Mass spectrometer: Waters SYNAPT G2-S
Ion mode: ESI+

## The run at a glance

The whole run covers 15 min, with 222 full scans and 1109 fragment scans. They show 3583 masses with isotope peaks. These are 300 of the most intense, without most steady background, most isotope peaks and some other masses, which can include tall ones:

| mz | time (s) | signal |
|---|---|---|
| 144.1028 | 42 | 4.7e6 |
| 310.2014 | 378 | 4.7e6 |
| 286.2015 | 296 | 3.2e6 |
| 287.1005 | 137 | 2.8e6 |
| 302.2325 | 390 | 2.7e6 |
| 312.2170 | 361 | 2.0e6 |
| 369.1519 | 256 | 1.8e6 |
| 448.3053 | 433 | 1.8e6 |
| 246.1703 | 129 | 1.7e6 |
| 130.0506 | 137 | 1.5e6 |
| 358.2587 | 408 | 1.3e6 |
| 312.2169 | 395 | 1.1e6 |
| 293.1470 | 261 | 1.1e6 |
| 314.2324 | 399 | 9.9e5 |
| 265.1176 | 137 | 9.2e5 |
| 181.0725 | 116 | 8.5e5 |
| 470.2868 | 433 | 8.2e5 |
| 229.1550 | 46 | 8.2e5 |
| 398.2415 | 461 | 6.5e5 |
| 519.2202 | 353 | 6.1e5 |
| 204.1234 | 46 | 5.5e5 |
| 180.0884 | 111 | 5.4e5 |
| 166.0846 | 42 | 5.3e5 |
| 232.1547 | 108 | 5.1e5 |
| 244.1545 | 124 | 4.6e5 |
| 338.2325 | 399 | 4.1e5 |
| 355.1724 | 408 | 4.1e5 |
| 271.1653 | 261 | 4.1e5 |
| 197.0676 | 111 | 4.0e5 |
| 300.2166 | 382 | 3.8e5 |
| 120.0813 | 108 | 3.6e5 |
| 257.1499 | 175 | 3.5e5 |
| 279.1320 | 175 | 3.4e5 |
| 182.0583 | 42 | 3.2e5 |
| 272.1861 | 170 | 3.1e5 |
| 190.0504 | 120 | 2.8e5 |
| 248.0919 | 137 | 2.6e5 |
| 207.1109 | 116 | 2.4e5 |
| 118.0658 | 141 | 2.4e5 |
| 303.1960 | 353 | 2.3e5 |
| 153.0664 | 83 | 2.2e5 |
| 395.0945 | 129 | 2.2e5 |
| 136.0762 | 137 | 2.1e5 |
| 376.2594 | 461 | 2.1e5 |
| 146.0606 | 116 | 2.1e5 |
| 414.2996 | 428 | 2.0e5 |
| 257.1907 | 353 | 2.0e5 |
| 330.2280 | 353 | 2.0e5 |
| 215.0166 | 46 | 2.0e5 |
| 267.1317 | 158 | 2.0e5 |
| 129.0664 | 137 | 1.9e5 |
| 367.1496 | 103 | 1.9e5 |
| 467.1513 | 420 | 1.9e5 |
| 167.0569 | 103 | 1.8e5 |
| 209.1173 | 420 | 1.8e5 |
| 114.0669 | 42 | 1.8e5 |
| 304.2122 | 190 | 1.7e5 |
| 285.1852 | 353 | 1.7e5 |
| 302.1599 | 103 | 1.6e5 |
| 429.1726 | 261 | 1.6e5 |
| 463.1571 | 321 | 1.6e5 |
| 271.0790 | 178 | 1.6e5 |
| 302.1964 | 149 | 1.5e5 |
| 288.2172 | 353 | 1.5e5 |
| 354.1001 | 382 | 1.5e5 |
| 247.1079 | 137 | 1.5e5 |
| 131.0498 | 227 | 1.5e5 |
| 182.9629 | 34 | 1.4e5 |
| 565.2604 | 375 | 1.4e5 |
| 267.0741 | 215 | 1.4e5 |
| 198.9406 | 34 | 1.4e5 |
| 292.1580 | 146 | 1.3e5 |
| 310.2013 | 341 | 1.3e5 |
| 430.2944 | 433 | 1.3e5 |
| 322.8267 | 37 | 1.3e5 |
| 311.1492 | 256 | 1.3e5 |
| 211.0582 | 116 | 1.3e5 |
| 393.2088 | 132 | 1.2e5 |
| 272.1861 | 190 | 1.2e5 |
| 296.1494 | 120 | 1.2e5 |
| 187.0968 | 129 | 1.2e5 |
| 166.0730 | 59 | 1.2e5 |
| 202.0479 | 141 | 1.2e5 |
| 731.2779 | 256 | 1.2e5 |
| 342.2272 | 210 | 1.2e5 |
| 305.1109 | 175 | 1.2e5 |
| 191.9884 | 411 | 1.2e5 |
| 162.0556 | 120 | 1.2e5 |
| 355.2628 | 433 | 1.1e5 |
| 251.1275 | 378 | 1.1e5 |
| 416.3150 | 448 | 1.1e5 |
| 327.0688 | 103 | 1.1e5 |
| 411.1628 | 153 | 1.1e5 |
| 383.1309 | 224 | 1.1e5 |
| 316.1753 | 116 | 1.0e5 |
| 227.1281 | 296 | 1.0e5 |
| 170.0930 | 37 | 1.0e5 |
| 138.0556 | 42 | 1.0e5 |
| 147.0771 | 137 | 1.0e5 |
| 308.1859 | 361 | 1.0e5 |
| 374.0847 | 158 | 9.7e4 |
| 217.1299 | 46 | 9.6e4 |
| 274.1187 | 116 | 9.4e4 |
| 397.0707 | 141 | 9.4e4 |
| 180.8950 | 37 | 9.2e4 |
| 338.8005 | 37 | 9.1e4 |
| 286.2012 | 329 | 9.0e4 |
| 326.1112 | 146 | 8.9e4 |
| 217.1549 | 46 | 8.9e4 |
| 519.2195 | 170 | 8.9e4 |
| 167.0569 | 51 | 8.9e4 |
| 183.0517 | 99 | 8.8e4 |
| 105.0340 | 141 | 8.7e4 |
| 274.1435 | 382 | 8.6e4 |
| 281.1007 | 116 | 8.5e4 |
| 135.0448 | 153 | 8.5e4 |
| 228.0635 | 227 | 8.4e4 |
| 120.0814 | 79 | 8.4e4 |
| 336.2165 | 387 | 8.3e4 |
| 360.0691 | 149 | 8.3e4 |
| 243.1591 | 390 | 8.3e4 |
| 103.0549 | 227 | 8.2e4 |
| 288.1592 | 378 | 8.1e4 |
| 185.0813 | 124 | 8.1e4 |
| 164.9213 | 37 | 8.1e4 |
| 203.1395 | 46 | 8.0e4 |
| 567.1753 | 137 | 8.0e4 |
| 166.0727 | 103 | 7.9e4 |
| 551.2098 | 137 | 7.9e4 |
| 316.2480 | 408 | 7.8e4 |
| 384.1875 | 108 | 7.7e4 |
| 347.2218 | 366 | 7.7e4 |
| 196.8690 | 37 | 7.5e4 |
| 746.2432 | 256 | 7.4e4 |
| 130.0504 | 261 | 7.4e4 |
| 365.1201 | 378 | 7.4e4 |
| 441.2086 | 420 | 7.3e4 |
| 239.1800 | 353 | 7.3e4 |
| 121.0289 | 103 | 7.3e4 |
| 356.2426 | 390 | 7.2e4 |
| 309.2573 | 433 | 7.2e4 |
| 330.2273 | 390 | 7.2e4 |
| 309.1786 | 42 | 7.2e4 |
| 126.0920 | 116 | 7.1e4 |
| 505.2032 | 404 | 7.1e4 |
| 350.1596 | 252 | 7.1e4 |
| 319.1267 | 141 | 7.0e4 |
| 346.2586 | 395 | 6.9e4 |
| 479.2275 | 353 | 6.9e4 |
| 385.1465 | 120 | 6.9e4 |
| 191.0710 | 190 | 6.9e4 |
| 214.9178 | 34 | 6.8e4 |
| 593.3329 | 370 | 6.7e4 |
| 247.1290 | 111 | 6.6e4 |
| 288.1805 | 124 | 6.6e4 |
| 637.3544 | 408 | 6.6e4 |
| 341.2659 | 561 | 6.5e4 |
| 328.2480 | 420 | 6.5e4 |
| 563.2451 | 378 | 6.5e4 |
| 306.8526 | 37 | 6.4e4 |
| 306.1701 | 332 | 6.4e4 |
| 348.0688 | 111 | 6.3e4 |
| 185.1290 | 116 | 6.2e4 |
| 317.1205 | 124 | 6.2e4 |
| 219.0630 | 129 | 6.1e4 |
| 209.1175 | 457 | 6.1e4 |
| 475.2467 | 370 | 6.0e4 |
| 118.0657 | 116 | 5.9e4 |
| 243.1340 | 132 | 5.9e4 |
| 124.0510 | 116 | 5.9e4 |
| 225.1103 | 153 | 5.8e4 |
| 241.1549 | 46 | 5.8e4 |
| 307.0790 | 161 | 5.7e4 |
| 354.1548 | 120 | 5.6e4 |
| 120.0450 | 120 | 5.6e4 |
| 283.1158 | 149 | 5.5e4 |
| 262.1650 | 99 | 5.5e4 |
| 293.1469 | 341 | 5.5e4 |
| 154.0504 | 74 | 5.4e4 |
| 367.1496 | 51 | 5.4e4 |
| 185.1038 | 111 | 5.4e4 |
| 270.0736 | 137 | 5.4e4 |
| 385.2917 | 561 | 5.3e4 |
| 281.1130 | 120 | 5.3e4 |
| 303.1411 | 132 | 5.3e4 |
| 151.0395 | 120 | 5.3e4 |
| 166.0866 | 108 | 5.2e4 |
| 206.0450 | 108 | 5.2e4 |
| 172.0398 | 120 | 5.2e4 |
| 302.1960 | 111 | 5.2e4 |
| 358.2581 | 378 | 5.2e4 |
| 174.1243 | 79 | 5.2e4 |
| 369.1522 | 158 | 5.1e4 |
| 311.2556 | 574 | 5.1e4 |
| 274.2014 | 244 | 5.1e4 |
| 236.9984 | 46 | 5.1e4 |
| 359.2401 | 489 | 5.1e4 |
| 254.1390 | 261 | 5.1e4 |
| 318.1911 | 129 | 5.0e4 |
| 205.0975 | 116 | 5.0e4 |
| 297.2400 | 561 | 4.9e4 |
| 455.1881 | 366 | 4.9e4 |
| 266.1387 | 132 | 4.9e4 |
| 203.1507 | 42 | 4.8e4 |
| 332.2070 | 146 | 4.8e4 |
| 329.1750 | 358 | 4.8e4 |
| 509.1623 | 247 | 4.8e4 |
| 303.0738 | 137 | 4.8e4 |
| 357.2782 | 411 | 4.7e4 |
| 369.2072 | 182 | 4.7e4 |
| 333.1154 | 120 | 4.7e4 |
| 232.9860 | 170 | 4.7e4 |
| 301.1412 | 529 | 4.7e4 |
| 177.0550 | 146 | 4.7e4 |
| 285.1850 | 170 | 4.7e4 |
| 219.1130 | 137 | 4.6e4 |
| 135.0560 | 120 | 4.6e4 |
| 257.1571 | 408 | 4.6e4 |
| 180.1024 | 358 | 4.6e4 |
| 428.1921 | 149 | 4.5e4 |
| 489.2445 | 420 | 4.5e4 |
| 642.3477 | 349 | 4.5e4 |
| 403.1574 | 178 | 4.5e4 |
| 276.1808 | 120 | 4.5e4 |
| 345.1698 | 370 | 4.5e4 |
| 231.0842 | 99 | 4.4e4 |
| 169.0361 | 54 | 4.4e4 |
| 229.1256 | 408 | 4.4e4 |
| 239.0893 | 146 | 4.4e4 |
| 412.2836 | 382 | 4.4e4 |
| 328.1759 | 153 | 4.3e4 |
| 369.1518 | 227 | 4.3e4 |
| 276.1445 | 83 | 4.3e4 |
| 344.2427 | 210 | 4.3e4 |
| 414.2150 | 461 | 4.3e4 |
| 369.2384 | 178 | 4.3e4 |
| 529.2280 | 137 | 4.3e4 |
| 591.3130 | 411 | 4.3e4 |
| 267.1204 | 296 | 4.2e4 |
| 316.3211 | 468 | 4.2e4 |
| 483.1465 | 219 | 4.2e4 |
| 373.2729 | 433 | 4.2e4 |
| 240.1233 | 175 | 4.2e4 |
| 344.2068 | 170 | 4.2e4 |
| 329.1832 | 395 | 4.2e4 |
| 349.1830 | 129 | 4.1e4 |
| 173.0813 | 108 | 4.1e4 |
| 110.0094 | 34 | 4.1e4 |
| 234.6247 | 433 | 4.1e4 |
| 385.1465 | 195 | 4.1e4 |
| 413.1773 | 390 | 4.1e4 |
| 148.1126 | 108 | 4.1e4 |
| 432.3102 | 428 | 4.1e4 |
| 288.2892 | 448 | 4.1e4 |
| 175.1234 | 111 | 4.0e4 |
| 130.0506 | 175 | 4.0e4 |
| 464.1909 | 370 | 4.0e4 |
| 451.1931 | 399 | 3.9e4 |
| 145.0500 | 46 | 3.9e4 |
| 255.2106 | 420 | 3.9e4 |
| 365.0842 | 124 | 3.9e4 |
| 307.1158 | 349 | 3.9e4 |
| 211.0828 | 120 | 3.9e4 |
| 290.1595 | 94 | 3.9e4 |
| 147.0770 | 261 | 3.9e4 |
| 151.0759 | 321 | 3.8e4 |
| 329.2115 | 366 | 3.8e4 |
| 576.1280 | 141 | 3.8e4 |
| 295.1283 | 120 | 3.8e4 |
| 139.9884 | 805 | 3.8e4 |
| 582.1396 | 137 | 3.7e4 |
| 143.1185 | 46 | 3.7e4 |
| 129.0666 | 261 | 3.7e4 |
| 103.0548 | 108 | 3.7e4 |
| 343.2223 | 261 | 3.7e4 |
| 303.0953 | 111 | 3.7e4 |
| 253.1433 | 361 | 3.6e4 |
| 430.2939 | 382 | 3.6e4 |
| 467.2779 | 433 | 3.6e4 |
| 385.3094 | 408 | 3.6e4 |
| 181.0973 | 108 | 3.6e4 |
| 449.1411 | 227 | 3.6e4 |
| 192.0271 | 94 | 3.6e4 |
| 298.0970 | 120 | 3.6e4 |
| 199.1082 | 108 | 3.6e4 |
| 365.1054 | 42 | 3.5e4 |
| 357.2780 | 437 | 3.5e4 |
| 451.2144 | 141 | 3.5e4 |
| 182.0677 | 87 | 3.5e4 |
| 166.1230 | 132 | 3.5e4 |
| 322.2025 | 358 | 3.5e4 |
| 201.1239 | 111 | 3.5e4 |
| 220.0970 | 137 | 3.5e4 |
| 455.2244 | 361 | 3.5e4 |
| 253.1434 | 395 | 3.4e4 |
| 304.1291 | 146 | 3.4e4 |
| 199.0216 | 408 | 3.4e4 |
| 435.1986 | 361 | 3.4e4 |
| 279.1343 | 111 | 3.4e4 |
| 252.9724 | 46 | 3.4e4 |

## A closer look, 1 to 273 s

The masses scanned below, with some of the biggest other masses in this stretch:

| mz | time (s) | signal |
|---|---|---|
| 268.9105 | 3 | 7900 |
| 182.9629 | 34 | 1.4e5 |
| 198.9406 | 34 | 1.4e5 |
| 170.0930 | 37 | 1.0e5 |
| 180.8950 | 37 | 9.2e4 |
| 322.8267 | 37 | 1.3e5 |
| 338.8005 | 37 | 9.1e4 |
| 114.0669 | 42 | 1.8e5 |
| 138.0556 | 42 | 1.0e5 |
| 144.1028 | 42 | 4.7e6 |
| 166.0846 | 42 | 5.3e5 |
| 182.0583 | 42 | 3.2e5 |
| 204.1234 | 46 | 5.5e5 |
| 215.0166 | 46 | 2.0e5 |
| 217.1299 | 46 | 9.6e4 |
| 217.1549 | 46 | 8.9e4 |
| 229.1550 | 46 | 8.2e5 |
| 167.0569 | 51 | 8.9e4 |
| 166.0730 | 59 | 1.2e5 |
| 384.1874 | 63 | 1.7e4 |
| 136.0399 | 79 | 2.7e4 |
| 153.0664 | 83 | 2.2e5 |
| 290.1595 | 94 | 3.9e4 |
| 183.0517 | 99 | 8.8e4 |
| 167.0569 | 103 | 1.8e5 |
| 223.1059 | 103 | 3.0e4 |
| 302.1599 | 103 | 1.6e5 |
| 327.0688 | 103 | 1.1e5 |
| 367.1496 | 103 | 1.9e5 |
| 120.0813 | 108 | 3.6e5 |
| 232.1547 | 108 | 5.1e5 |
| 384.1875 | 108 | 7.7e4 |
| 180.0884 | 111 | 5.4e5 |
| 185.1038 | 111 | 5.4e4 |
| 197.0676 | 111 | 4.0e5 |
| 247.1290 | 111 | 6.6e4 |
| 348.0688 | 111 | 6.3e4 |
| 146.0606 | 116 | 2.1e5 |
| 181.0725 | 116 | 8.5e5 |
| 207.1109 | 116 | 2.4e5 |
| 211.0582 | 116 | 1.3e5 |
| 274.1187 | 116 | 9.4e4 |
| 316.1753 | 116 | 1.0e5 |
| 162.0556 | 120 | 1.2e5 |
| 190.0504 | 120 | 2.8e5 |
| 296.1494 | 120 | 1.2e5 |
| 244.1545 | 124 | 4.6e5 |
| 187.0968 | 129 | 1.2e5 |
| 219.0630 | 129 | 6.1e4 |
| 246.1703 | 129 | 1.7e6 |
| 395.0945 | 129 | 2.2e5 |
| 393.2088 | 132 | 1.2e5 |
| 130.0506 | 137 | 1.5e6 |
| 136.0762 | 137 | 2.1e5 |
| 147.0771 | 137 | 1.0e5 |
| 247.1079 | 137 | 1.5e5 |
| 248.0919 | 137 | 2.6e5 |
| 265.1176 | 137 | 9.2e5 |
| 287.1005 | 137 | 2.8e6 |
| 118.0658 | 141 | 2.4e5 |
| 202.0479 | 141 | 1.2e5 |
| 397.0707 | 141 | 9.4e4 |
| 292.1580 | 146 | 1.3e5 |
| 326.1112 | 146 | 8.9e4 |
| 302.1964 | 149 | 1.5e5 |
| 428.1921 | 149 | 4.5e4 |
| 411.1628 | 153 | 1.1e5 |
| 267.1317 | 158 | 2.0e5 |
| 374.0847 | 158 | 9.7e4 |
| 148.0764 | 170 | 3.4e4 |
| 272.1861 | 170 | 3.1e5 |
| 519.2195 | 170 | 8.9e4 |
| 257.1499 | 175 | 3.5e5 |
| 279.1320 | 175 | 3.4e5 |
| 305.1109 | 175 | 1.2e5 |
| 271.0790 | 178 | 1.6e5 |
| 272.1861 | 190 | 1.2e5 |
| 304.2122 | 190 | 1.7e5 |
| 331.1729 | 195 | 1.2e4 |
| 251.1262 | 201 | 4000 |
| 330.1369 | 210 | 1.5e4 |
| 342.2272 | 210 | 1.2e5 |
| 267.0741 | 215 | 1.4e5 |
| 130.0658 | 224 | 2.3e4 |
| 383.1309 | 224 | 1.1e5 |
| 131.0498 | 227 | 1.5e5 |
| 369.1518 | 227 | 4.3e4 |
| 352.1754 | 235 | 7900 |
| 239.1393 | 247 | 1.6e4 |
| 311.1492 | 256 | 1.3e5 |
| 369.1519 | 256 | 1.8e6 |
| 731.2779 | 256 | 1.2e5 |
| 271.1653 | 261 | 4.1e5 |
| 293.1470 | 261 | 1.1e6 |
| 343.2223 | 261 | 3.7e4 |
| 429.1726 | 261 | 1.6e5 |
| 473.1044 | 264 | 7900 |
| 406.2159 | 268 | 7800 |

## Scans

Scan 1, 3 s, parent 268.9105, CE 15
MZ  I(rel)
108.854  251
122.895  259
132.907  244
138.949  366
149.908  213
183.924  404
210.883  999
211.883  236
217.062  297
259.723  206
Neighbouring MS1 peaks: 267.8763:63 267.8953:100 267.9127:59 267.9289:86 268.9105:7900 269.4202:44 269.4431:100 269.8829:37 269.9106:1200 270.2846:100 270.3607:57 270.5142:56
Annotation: Unknown.

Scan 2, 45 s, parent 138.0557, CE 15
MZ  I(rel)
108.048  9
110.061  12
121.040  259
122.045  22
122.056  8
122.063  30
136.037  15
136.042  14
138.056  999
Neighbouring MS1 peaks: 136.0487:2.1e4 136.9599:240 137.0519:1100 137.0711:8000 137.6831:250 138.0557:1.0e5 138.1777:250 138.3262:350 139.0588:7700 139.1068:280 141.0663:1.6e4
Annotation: Best ion formula, uncertain: C7H8NO2+. A better scan would help confirm this.

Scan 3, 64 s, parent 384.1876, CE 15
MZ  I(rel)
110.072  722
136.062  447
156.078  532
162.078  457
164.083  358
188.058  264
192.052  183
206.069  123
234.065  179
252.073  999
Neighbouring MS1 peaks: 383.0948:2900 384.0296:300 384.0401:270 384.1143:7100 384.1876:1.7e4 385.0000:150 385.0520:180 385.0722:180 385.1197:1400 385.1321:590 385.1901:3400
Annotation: No confident match or formula.

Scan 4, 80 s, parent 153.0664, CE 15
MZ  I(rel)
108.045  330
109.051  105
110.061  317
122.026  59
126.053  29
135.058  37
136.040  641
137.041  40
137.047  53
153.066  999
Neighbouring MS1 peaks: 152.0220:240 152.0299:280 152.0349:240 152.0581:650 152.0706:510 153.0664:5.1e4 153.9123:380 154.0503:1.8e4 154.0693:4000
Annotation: [M+H]+ of C7H8N2O2, probably N1-Methyl-2-pyridone-5-carboxamide, Cn1cc(C(N)=O)ccc1=O. (p = 0.83). Class: Pyridines and derivatives.
Structure candidates for C7H8N2O2 [M+H]+, most likely first:
- N1-Methyl-2-pyridone-5-carboxamide, Cn1cc(C(N)=O)ccc1=O (0.83)
- none of these (0.17)
Fragment ions:
- 153.066 precursor
- 136.040 C7H6NO2+ (loss of NH3)
- 110.061 C6H8NO+ (loss of HNCO)
- 108.045 C6H6NO+ (loss of CH3NO)

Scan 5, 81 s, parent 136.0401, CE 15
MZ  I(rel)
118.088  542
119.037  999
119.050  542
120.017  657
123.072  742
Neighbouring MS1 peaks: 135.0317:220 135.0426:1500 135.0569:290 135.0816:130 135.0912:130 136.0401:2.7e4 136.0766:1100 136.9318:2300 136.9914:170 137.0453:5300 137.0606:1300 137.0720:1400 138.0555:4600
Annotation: Appears at about the same time as scan 4, and together they fit one molecule, C7H8N2O2, as [M+H]+ there and [M+H-NH3]+ here. That would make the ion C7H6NO2+.

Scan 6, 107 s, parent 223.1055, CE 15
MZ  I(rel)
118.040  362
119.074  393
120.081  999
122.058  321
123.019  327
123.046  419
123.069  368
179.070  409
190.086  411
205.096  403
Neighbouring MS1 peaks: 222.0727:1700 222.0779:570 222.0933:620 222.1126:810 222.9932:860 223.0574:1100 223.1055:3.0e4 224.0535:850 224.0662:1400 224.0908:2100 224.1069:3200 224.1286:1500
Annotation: Best ion formula, uncertain: C11H15N2O3+. This spectrum alone may not be enough to confirm it. (p = 0.62).
Structure candidates for C11H14N2O3 [M+H]+, most likely first:
- Glycyl-phenylalanine, NCC(=O)NC(Cc1ccccc1)C(=O)O (0.50)
- none of these (0.50)
Fragment ions:
- 205.096 C11H13N2O2+ (loss of H2O)
- 179.070 C10H11O3+ (loss of CH4N2)
- 123.019 C5H3N2O2+
- 120.081 C8H10N+

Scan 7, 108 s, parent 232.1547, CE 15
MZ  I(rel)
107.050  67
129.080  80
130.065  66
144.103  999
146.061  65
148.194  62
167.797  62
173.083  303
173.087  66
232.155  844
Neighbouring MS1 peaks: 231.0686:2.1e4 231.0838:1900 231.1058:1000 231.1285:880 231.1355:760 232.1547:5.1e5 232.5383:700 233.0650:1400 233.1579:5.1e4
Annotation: Best ion formula, uncertain: C11H22NO4+. (p = 0.87).
Fragment ions:
- 232.155 precursor
- 144.103 C7H14NO2+ (loss of C4H8O2)
- 130.065 C9H8N+
- 107.050 C7H7O+

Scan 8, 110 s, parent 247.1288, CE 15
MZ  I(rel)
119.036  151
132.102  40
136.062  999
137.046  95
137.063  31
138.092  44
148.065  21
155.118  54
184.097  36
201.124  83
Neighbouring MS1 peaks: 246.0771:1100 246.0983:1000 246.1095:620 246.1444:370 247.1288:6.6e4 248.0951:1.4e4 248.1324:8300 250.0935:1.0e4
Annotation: Best ion formula, uncertain: C10H19N2O5+. A better scan would help confirm this. (p = 0.69).
Fragment ions:
- 201.124 C9H17N2O3+ (loss of CH2O2)
- 155.118 C8H15N2O+ (loss of C2H4O4)
- 138.092 C8H12NO+
- 137.046 C4H9O5+

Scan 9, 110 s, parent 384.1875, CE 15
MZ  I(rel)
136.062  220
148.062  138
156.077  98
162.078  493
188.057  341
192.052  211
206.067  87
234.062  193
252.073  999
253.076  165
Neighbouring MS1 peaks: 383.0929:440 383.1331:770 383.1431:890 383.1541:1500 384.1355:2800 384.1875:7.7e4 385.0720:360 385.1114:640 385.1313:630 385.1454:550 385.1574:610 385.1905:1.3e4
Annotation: No annotation.

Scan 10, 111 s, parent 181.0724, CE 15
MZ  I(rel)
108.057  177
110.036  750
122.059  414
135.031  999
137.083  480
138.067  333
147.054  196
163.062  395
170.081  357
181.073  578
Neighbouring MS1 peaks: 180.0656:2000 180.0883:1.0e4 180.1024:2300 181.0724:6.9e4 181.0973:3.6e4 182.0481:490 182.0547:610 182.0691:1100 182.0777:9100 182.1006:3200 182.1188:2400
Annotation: C7H9N4O2+; most likely C7H8N4O2 as [M+H]+. No structure assigned. (p = 0.96).
Structure candidates for C7H8N4O2 [M+H]+, most likely first:
- Theobromine, Cn1cnc2c1c(=O)[nH]c(=O)n2C (0.16)
- Theophylline, Cn1c(=O)c2[nH]cnc2n(C)c1=O (0.03)
- none of these (0.81)
Fragment ions:
- 181.073 precursor
- 163.062 C7H7N4O+ (loss of H2O)
- 138.067 C6H8N3O+ (loss of HNCO)
- 137.083 C6H9N4+ (loss of CO2)
- 135.031 C5H3N4O+ (loss of C2H6O)
- 110.036 C4H4N3O+ (loss of C3H5NO)

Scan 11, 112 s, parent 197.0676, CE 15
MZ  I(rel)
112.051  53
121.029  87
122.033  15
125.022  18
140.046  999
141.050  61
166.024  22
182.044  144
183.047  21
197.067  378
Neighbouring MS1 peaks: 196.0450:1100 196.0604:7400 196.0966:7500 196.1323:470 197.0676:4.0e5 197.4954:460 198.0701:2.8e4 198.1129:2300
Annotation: Level 2: 1,7-dimethyluric acid | C7H8N4O3 | [M+H]+ | Cn1c(=O)[nH]c2[nH]c(=O)n(C)c2c1=O Regioisomers cannot be ruled out by MS2. Class: Organoheterocyclic compounds > Imidazopyrimidines.
Fragment ions:
- 197.067 precursor
- 166.024 C6H4N3O3+ (loss of CH5N)
- 140.046 C5H6N3O2+ (loss of C2H3NO)
- 112.051 C4H6N3O+ (loss of C3H3NO2)

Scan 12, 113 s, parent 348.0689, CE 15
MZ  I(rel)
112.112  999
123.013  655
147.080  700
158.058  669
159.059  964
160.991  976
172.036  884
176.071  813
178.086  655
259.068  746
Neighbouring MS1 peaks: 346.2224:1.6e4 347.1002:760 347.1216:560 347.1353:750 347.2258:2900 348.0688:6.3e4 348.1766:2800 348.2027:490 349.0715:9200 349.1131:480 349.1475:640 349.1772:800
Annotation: Best ion formula, uncertain: C14H15NNaO8+. A better scan would help confirm this. Much of the strong signal is not assigned to this ion.

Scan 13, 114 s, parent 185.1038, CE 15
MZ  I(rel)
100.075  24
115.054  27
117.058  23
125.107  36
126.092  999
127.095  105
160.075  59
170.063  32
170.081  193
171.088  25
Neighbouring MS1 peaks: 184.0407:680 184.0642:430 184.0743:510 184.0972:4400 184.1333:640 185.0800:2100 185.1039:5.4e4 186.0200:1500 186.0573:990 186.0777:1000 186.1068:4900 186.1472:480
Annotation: Best ion formula, uncertain: C7H13N4O2+.

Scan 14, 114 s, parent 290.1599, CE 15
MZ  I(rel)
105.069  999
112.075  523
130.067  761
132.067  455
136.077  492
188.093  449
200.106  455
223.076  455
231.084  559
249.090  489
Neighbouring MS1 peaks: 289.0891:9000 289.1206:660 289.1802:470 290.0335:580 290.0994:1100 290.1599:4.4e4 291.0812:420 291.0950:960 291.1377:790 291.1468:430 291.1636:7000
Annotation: Best ion formula, uncertain: C13H24NO6+. A better scan would help confirm this.

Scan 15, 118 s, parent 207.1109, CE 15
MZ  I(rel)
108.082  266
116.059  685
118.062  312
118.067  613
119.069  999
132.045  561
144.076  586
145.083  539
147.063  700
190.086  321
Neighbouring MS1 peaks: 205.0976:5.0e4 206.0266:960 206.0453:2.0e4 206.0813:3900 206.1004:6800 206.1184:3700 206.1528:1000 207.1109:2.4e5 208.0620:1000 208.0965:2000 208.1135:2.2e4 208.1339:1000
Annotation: Unknown.

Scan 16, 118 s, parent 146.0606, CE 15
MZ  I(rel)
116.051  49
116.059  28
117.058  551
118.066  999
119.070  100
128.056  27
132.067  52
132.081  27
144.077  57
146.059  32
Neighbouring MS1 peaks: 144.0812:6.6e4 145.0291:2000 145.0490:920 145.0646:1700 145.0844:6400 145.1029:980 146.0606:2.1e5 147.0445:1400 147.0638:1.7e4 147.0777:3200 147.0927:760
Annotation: Ion formula C9H8NO+; adduct and structure open. Possibly formed in the source. (p = 0.95).
Fragment ions:
- 146.059 precursor
- 118.066 C8H8N+ (loss of CO)

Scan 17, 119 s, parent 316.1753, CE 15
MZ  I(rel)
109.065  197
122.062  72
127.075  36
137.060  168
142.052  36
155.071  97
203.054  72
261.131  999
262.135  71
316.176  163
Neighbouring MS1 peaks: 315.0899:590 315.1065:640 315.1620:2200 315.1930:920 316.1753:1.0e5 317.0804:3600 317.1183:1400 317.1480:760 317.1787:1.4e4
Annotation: Ion formula C15H26NO6+; adduct and structure open. (p = 0.97).
Fragment ions:
- 316.176 precursor
- 261.131 C12H21O6+ (loss of C3H5N)
- 203.054 C8H11O6+
- 155.071 C8H11O3+
- 137.060 C8H9O2+
- 122.062 C7H8NO+
- 109.065 C7H9O+

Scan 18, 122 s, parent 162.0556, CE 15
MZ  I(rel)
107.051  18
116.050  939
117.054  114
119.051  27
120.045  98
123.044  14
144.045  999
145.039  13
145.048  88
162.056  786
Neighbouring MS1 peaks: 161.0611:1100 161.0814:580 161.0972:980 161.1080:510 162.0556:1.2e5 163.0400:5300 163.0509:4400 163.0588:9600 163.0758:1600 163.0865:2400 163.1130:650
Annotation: Ion formula C9H8NO2+; adduct and structure open. Possibly formed in the source. (p = 1.00).
Fragment ions:
- 162.056 precursor
- 144.045 C9H6NO+ (loss of H2O)
- 120.045 C7H6NO+ (loss of C2H2O)
- 116.050 C8H6N+ (loss of CH2O2)

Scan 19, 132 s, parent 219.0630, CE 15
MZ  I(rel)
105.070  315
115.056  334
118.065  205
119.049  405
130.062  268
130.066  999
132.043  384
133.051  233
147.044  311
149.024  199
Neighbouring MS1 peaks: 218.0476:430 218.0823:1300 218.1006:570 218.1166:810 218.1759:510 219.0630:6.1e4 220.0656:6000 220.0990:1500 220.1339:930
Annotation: Fragments with one fitting formula: 105.070 C8H9+.

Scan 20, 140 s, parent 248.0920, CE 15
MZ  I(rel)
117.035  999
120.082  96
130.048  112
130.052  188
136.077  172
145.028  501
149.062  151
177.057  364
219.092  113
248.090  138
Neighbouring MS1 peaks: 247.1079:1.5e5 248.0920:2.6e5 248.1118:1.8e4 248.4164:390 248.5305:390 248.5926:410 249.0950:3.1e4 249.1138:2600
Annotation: Best ion formula, uncertain: C13H14NO4+. (p = 0.63).
Fragment ions:
- 248.090 precursor
- 145.028 C9H5O2+
- 136.077 C8H10NO+
- 120.082 C8H10N+
- 117.035 C8H5O+

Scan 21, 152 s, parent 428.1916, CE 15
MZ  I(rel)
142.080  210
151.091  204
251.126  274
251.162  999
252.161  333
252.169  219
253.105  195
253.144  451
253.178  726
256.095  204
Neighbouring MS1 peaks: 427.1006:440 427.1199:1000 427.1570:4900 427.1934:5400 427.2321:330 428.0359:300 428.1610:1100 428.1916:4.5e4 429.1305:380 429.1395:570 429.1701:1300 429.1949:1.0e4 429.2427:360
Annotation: Precursor loses C6H8O6 to 252.161.

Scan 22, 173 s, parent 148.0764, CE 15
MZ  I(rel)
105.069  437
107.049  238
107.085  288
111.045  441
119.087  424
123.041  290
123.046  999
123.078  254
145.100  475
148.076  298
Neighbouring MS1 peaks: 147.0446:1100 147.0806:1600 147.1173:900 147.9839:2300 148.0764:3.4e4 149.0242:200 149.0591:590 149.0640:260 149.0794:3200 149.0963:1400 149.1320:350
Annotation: Ion formula C9H10NO+; adduct and structure open. A better scan would help confirm this. Much of the strong signal is not assigned to this ion.

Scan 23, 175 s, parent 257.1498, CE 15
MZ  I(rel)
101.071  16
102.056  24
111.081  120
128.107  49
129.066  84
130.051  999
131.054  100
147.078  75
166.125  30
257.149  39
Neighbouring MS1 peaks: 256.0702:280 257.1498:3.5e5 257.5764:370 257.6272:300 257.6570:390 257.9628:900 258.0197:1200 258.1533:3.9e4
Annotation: C12H21N2O4+; most likely C12H20N2O4 as [M+H]+. No structure assigned. (p = 0.94). Class: Carboxylic acids and derivatives.
Structure candidates for C12H20N2O4 [M+H]+, most likely first:
- C=CCCCCC(=O)NC(CCC(N)=O)C(=O)O (in silico) (0.08)
- N(2)-[(2E)-3-methylhex-2-enoyl]-glutamine, CCCC(C)=CC(=O)NC(CCC(N)=O)C(=O)O (0.03)
- none of these (0.89)
Fragment ions:
- 257.149 precursor
- 147.078 C5H11N2O3+
- 130.051 C5H8NO3+
- 129.066 C5H9N2O2+
- 128.107 C7H14NO+
- 111.081 C7H11O+

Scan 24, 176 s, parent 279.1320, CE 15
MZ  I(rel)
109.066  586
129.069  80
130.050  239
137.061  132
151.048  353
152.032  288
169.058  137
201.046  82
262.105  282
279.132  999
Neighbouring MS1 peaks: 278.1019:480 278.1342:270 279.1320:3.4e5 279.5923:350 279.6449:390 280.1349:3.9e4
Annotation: Appears at about the same time as scan 23, and the two masses fit one molecule, C12H20N2O4, as [M+H]+ there and [M+Na]+ here. That would make the ion C12H20N2NaO4+.
Structure candidates for C12H20N2O4 [M+Na]+, most likely first:
- C=CCCCCC(=O)NC(CCC(N)=O)C(=O)O (in silico) (0.13)
- N(2)-[(2E)-3-methylhex-2-enoyl]-glutamine, CCCC(C)=CC(=O)NC(CCC(N)=O)C(=O)O (0.05)
- none of these (0.82)
Fragment ions:
- 279.132 precursor
- 262.105 C12H17NNaO4+ (loss of NH3)
- 169.058 C5H10N2NaO3+
- 152.032 C5H7NNaO3+
- 151.048 C5H8N2NaO2+
- 130.050 C5H8NO3+
- 109.066 C7H9O+

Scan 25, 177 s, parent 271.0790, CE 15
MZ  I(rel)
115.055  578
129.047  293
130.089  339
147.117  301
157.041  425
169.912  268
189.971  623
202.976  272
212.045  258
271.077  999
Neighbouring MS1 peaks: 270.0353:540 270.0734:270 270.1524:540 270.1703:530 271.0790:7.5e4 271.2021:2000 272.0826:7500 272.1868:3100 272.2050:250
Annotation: Best ion formula, uncertain: C15H12NO4+. What was isolated is the M+1 isotope of that ion.

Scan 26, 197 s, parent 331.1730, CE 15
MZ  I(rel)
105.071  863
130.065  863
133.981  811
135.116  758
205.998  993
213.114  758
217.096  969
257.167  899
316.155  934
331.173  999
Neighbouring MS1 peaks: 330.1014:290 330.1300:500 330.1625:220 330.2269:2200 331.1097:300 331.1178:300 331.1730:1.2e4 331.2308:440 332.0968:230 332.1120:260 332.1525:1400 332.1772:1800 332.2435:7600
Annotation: Best ion formula, uncertain: C19H24NO4+. What was isolated is the M+1 isotope of that ion.

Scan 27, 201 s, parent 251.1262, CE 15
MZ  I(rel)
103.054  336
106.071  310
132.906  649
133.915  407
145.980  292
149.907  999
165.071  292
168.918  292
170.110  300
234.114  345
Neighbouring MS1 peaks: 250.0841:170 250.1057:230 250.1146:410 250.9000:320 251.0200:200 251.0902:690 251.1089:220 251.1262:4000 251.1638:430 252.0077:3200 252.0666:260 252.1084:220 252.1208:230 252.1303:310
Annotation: Fragments with one fitting formula: 103.054 C8H7+. The spectrum may be mixed.

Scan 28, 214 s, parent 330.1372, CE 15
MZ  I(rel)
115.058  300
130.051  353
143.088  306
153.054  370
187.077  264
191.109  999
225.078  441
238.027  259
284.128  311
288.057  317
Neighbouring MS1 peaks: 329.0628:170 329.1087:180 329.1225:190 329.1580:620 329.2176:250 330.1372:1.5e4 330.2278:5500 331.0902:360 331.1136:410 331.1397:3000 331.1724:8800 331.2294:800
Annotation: C15H24NO5S+; most likely C15H23NO5S as [M+H]+. No structure assigned. (p = 0.81). Class: Carboxylic acids and derivatives. A better scan would help confirm this.
Fragment ions:
- 225.078 C8H17O5S+
- 191.109 C9H19O2S+
- 187.077 C12H11O2+
- 153.054 C8H9O3+
- 143.088 C8H15S+
- 130.051 C5H8NO3+
- 115.058 C6H11S+

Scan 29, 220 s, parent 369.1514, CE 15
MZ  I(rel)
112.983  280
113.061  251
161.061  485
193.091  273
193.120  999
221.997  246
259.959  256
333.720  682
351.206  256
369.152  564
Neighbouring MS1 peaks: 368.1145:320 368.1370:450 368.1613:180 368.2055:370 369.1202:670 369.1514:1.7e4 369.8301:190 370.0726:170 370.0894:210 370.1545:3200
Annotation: Best ion formula, uncertain: C16H26NaO8+. A better scan would help confirm this. Much of the strong signal is not assigned to this ion.

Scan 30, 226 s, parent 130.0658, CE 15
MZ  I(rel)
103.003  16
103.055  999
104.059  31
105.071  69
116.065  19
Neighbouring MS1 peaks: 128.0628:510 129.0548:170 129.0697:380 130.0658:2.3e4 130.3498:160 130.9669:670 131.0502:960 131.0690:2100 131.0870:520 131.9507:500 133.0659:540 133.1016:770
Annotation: Ion formula C9H8N+; adduct and structure open. (p = 0.99).
Fragment ions:
- 103.055 C8H7+ (loss of HCN)

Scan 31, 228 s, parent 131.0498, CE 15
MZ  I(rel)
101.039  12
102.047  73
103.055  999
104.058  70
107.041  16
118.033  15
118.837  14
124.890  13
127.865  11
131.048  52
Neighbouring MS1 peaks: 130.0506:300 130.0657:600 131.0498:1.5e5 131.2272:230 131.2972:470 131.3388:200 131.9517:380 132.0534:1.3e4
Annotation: Ion formula C9H7O+; adduct and structure open. (p = 0.99).
Structure candidates for C9H8O2 [M+H-H2O]+, most likely first:
- Cinnamic acid, O=C(O)C=Cc1ccccc1 (0.20)
- none of these (0.80)
Fragment ions:
- 103.055 C8H7+ (loss of CO)

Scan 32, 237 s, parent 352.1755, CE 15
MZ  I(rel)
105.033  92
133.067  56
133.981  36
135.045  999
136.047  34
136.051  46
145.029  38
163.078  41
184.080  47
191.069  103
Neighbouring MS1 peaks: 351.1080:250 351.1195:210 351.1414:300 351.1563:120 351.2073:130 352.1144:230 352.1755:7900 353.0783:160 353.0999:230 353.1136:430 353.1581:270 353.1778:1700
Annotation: Best ion formula, uncertain: C18H26NO6+. (p = 0.59).
Fragment ions:
- 191.069 C11H11O3+
- 135.045 C8H7O2+
- 105.033 C7H5O+

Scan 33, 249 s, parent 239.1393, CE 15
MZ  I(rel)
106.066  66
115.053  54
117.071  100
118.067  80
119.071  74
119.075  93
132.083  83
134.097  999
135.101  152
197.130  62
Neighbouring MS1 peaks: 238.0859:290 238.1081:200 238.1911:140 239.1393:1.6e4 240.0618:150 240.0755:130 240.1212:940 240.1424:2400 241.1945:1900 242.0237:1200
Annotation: C12H19N2O3+; most likely C12H18N2O3 as [M+H]+. No structure assigned. (p = 0.91). Class: Carboxylic acids and derivatives.
Structure candidates for C12H18N2O3 [M+H]+, most likely first:
- CC(=O)NC(CCCCn1cccc1)C(=O)O (in silico) (0.21)
- none of these (0.79)
Fragment ions:
- 197.130 C10H17N2O2+ (loss of C2H2O)
- 134.097 C9H12N+
- 119.071 C5H11O3+
- 106.066 C7H8N+

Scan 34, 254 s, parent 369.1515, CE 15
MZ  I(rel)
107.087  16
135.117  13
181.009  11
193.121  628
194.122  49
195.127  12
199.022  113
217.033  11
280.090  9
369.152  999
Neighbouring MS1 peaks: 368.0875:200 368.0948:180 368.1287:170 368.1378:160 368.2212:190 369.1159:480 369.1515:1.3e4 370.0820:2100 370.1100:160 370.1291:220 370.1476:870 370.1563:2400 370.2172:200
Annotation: C16H26NaO8+; most likely C16H26O8 as [M+Na]+. No structure assigned. (p = 0.94).
Fragment ions:
- 369.152 precursor
- 199.022 C6H8NaO6+
- 193.121 C10H18NaO2+

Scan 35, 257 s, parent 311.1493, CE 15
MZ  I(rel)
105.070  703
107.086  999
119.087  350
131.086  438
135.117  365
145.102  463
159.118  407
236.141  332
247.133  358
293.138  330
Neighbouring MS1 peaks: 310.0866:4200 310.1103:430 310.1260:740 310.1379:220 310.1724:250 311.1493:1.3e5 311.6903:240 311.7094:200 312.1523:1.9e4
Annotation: C16H23O6+; most likely C16H22O6 as [M+H]+. No structure assigned. (p = 0.89).
Fragment ions:
- 293.138 C16H21O5+ (loss of H2O)
- 247.133 C15H19O3+ (loss of CH2O2 + H2O)
- 159.118 C12H15+
- 145.102 C11H13+
- 135.117 C10H15+
- 131.086 C10H11+
- 119.087 C9H11+
- 107.086 C8H11+
- 105.070 C8H9+

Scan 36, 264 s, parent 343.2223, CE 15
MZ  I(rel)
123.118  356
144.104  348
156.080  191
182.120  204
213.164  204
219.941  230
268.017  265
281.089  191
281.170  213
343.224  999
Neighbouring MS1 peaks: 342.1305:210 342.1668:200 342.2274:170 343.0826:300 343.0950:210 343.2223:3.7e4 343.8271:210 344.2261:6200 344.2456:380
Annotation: No annotation.

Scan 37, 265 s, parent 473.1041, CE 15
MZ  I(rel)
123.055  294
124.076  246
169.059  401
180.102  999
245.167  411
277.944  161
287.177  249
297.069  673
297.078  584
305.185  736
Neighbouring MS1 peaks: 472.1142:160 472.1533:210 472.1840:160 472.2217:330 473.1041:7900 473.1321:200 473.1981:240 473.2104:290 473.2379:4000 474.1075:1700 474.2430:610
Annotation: Formula candidates: C19H25N2O8S2+ 0.11.

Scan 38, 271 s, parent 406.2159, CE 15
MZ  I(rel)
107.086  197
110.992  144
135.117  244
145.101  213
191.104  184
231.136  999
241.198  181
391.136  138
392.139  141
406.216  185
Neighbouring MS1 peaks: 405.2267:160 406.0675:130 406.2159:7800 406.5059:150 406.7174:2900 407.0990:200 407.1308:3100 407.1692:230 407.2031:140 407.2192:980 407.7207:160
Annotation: Fragments with one fitting formula: 107.086 C8H11+.

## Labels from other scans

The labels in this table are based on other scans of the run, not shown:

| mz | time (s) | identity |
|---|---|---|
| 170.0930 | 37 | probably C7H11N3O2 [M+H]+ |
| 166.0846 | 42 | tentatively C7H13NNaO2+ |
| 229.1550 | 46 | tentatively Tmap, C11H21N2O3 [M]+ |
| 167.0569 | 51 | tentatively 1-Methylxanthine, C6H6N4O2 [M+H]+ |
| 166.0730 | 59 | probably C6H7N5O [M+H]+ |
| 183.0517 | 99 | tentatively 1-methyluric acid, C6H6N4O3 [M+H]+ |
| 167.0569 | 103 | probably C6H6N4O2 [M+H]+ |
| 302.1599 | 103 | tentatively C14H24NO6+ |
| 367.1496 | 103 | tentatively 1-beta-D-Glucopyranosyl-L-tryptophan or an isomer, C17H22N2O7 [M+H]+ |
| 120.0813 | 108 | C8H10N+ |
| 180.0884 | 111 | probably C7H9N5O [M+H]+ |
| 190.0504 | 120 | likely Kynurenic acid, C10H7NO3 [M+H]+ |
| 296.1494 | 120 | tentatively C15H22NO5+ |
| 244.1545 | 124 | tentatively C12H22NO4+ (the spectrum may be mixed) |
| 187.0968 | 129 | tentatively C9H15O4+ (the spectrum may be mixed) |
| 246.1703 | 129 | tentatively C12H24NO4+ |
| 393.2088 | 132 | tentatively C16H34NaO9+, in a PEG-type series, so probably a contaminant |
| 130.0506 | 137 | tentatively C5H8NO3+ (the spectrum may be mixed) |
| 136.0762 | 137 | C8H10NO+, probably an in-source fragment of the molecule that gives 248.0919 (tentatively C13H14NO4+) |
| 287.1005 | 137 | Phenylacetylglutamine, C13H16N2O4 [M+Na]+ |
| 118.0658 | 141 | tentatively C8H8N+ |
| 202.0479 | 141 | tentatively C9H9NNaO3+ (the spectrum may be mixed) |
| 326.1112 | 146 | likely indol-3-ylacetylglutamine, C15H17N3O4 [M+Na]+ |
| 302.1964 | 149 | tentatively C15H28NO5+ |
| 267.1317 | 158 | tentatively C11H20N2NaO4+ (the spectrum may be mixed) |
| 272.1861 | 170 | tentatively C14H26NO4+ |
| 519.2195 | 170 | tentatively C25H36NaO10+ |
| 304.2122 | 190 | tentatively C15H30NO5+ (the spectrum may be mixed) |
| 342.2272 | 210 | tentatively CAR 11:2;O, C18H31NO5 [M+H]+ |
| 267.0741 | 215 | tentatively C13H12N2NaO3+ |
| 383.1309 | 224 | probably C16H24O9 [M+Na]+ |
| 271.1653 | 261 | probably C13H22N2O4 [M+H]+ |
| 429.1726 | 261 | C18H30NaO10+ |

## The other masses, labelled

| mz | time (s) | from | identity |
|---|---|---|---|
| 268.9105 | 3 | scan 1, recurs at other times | not assigned (perhaps background, or a peak's tail) |
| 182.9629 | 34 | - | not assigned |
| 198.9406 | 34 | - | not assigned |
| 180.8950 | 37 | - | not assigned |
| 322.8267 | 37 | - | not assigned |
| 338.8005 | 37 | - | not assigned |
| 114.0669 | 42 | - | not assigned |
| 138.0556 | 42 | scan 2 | tentatively C7H8NO2+ |
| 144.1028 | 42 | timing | probably [M+H]+ of the molecule that gives 166.0846 (tentatively C7H13NO2) |
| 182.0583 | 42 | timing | probably [M+K]+ of the molecule that gives 166.0846 (tentatively C7H13NO2) |
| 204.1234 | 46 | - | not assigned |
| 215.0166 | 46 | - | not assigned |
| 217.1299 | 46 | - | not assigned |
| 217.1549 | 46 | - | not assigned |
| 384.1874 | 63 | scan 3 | not assigned |
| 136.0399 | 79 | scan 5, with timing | probably [M+H-NH3]+ of the molecule that gives 153.0664 (likely N1-Methyl-2-pyridone-5-carboxamide) |
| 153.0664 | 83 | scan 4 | likely N1-Methyl-2-pyridone-5-carboxamide, C7H8N2O2 [M+H]+ |
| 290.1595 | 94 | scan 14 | tentatively C13H24NO6+ |
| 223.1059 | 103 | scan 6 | tentatively C11H15N2O3+ |
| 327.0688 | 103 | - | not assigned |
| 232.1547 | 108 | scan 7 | tentatively C11H22NO4+ |
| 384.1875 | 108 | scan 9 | not assigned |
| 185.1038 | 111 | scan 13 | tentatively C7H13N4O2+ |
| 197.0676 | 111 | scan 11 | putatively 1,7-dimethyluric acid, C7H8N4O3 [M+H]+ |
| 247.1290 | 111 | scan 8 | tentatively C10H19N2O5+ |
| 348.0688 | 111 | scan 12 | tentatively C14H15NNaO8+ (the spectrum may be mixed) |
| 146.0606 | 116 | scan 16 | probably C9H8NO+ |
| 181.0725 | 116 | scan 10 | probably C7H8N4O2 [M+H]+ |
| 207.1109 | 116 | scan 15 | not assigned |
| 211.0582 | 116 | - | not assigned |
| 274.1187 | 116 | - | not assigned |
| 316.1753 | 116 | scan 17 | C15H26NO6+ |
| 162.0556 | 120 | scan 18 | C9H8NO2+ |
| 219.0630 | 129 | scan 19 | not assigned |
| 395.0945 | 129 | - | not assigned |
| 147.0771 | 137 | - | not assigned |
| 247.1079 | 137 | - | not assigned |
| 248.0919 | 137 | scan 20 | tentatively C13H14NO4+ |
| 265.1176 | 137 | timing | probably [M+H]+ of the molecule that gives 287.1005 (Phenylacetylglutamine) |
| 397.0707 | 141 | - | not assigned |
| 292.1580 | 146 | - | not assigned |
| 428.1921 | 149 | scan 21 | not assigned |
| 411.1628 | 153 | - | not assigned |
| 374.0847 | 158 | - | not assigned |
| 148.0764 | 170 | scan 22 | probably C9H10NO+ (the spectrum may be mixed) |
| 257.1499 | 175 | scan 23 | probably C12H20N2O4 [M+H]+ |
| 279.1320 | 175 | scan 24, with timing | probably [M+Na]+ of the molecule that gives 257.1499 (C12H20N2O4) |
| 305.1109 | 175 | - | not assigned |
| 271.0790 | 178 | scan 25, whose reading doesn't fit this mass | not assigned |
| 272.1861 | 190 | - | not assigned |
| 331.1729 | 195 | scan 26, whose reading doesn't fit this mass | not assigned |
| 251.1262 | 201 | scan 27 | not assigned |
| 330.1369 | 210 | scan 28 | probably C15H23NO5S [M+H]+ |
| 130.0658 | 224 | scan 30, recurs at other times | C9H8N+ (perhaps background, or a peak's tail) |
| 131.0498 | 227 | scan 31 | C9H7O+ |
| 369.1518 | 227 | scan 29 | tentatively C16H26NaO8+ (the spectrum may be mixed) |
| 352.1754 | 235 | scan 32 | tentatively C18H26NO6+ |
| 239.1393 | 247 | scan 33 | probably C12H18N2O3 [M+H]+ |
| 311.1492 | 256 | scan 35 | probably C16H22O6 [M+H]+ |
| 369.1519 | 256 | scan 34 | probably C16H26O8 [M+Na]+ |
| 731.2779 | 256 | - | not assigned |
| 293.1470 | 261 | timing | probably [M+Na]+ of the molecule that gives 271.1653 (C13H22N2O4) |
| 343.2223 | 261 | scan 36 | not assigned |
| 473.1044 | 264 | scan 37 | not assigned |
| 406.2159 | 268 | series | likely a PEG-type polymer or detergent, one of a series with steps of C2H4O |

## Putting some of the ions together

- At 42 s, 3 masses probably come from one molecule, C7H13NO2: 166.0846 [M+Na]+, 144.1028 [M+H]+ and 182.0583 [M+K]+.
- At 83 s, 2 masses probably come from one molecule, likely N1-Methyl-2-pyridone-5-carboxamide (C7H8N2O2): 153.0664 [M+H]+ and 136.0399 [M+H-NH3]+.
- At 137 s, 2 masses probably come from one molecule, Phenylacetylglutamine (C13H16N2O4): 287.1005 [M+Na]+ and 265.1176 [M+H]+.
- At 175 s, 2 masses probably come from one molecule, C12H20N2O4: 257.1499 [M+H]+ and 279.1320 [M+Na]+.
- At 261 s, 2 masses probably come from one molecule, C13H22N2O4: 271.1653 [M+H]+ and 293.1470 [M+Na]+.